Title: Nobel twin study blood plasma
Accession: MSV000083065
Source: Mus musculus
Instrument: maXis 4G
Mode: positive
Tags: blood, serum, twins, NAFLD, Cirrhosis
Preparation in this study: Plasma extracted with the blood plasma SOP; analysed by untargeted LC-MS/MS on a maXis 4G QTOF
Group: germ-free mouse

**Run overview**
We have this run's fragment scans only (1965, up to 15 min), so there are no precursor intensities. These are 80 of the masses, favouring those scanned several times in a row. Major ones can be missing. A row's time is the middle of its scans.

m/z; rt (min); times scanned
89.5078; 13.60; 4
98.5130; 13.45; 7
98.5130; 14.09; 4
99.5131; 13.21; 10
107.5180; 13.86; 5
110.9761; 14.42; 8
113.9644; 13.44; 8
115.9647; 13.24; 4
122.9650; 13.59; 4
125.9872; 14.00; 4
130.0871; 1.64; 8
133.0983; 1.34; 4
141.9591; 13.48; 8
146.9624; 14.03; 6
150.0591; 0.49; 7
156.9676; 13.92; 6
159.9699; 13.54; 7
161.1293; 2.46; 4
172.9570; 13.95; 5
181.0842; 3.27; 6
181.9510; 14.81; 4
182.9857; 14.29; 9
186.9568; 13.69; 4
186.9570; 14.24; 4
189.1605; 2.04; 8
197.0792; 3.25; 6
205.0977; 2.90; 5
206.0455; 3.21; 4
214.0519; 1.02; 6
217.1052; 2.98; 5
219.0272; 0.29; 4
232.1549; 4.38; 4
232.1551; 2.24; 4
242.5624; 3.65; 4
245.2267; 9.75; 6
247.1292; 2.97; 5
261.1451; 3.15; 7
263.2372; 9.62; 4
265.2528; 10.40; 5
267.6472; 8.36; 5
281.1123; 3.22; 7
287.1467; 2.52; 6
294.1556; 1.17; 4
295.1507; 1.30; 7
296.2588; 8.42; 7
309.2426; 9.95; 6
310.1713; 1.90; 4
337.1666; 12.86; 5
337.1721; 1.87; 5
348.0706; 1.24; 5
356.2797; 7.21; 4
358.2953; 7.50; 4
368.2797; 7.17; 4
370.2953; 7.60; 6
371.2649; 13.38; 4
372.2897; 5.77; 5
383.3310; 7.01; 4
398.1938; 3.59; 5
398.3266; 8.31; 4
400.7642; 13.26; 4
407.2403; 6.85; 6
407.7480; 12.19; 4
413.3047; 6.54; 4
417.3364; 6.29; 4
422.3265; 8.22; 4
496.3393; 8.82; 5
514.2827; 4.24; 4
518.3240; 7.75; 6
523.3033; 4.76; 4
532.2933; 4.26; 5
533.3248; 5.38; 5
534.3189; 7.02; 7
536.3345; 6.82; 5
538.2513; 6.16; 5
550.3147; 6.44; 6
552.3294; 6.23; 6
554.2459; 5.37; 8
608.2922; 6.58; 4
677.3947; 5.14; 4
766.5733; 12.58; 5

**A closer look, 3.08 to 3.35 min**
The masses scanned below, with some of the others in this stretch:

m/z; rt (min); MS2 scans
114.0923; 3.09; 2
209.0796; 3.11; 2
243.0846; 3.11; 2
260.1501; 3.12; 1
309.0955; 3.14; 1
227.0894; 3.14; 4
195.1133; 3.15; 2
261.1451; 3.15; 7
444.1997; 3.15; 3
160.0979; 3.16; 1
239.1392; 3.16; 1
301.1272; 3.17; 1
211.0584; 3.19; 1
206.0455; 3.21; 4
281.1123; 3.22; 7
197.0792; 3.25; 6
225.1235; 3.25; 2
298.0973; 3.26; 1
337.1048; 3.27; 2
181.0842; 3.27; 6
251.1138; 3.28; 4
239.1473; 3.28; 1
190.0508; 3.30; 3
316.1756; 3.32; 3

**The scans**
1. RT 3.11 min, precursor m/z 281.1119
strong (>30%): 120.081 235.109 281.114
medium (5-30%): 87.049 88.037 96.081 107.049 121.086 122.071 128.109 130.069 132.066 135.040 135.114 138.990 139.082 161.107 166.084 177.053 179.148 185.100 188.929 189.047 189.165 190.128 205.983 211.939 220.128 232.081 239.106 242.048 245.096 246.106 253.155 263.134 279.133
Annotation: Composition C13H17N2O5+; not identified further. A better scan would help confirm this.

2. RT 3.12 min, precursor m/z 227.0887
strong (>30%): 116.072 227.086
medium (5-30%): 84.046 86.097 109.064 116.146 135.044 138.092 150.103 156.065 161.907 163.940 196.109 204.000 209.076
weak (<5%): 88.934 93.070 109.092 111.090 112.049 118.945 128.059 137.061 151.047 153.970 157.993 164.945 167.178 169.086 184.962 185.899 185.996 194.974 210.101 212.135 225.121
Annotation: Small ions: 150.103 C8H12N3+.

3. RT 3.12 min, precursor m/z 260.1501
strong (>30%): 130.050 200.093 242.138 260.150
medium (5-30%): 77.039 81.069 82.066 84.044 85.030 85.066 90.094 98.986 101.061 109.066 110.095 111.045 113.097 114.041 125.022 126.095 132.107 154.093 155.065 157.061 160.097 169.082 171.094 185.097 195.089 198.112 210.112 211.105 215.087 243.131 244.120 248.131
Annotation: Small ions: 130.050 C5H8NO3+, 113.097 C7H13O+, 111.045 C6H7O2+, 109.066 C7H9O+, 101.061 C5H9O2+, 85.066 C5H9O+, 82.066 C5H8N+.

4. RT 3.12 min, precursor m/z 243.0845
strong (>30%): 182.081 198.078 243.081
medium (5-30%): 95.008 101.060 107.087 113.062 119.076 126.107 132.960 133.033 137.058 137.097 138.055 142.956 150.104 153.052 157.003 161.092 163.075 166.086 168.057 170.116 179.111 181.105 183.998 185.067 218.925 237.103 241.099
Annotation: Small ions: 161.092 C6H13N2O3+.

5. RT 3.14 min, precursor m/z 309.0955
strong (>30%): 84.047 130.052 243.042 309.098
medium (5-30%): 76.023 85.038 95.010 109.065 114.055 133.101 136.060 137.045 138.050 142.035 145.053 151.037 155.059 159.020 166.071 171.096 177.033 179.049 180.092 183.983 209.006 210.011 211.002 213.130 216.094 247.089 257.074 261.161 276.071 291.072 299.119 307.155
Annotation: Small ions: 133.101 C10H13+, 114.055 C5H8NO2+.

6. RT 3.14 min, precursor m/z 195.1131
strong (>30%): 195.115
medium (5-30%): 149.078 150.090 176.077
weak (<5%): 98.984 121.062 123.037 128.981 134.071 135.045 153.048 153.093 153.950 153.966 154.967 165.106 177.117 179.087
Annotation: Ion formula probably C10H15N2O2+. Another ion of the same compound would help confirm this.

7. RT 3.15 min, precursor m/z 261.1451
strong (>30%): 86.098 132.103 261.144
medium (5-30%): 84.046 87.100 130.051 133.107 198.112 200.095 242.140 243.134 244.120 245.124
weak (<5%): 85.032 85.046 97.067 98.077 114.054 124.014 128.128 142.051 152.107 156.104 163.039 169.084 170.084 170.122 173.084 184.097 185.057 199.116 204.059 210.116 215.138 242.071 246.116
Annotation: Formula C11H20N2O5, ion [M+H]+. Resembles gamma-Glutamylleucine (CC(C)CC(N=C(O)CCC(N)C(=O)O)C(=O)O) but not peak for peak; possibly an isomer. (Organic acids and derivatives > Carboxylic acids and derivatives).
Peak formulas, by exact mass:
84.046 C4H6NO+
86.098 C5H12N+
130.051 C5H8NO3+
132.103 C6H14NO2+
142.051 C6H8NO3+
152.107 C9H14NO+
169.084 C4H13N2O5+
243.134 C11H19N2O4+
244.120 C11H18NO5+
261.144 precursor

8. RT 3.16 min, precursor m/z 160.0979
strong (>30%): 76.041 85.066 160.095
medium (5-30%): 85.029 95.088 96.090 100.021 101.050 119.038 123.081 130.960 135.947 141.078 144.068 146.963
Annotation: Losses from the precursor: C2H5NO2 to 85.066. Small ions: 85.029 C4H5O2+.

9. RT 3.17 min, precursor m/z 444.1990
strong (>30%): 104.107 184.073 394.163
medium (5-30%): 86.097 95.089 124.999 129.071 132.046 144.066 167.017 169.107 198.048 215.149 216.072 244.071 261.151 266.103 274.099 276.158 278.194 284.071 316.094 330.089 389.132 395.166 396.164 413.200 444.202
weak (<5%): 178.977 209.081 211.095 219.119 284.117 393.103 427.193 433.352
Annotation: Small ions: 144.066 C6H10NO3+, 129.071 C10H9+, 104.107 C5H14NO+, 86.097 C5H12N+. Often a marker: 104.107 (choline); isomers are possible.

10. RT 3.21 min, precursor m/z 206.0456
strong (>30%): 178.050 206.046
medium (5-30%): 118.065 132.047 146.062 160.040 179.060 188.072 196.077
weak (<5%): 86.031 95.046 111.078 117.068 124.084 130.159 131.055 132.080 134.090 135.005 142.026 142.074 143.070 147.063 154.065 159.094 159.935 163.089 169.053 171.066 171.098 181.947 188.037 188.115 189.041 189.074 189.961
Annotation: C10H8NO4+; most likely C10H7NO4 as [M+H]+. No structure assigned.

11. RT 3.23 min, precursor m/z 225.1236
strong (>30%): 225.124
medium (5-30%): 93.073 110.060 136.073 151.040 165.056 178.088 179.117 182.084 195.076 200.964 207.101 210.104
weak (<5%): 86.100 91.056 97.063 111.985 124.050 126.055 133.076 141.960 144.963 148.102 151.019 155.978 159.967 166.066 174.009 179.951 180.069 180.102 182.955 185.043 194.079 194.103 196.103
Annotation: Composition C11H17N2O3+; not identified further. A better scan would help confirm this.

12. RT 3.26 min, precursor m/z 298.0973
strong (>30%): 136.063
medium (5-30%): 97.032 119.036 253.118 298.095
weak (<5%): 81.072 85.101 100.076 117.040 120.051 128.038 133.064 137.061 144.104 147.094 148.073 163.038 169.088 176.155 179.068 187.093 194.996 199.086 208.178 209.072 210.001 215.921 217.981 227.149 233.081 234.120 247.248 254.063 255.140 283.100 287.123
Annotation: [M+H]+ of C11H15N5O3S; a weak lead is 5'-methylthioadenosine, CSCC1OC(n2cnc3c(N)ncnc32)C(O)C1O or something close to it. Estimated probability 0.56.
Chance of each structure for C11H15N5O3S [M+H]+:
5'-methylthioadenosine, CSCC1OC(n2cnc3c(N)ncnc32)C(O)C1O: 22%
CSC1C(O)C(CO)OC1n1cnc2c(N)ncnc21: 6%
2-(6-aminopurin-9-yl)-5-(1-sulfanylethyl)oxolane-3,4-diol, CC(S)C1OC(n2cnc3c(N)ncnc32)C(O)C1O: 3%
other: 69%
Peak formulas, by exact mass:
119.036 C5H3N4+
136.063 C5H6N5+
137.061 C8H9O2+
298.095 precursor

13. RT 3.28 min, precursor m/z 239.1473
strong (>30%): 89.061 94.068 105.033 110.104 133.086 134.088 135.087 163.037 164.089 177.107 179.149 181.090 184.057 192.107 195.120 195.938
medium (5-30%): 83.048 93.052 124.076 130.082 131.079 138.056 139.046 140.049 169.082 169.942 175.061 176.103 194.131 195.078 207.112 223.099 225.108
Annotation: No annotation.

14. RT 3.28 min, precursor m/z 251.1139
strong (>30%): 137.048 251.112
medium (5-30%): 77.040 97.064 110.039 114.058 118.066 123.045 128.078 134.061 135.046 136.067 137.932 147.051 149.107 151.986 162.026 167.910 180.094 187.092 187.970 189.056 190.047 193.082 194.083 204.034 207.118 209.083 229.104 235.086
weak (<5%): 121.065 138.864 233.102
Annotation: Ranked ion formulas (unconfirmed): C11H15N4O3+ 0.09. Small ions: 118.066 C8H8N+.

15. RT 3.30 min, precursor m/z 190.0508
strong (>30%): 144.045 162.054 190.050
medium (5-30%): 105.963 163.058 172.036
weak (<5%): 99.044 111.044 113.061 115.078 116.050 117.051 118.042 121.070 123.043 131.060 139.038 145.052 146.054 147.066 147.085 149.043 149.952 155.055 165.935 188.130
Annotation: Composition C10H8NO3+; not identified further. A better scan would help confirm this.

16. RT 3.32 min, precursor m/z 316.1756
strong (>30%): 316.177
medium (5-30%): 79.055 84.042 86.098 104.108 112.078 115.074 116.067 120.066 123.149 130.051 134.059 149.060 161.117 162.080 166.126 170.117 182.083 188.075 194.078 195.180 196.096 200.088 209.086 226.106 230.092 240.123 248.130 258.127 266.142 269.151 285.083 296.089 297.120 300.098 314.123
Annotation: Composition C15H26NO6+; not identified further. A better scan would help confirm this.

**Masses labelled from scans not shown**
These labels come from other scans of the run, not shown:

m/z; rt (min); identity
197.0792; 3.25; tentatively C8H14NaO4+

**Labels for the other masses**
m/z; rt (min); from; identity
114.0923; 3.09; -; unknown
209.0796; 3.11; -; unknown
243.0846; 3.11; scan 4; unknown
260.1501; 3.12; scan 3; unknown
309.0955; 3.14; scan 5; unknown
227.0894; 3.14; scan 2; unknown
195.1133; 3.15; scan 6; tentatively C10H15N2O2+
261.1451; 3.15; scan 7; tentatively gamma-Glutamylleucine or an isomer, C11H20N2O5 [M+H]+
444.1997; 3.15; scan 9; unknown
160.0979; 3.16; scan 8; unknown
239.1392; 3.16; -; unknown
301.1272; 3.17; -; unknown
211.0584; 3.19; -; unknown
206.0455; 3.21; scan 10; probably C10H7NO4 [M+H]+
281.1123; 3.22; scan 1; probably C13H17N2O5+
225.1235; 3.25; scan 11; probably C11H17N2O3+
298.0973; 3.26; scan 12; tentatively 5'-methylthioadenosine or an isomer, C11H15N5O3S [M+H]+
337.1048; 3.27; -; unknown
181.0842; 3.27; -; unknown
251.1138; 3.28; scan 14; unknown
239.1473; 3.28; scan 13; unknown
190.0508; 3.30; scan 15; probably C10H8NO3+
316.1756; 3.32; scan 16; probably C15H26NO6+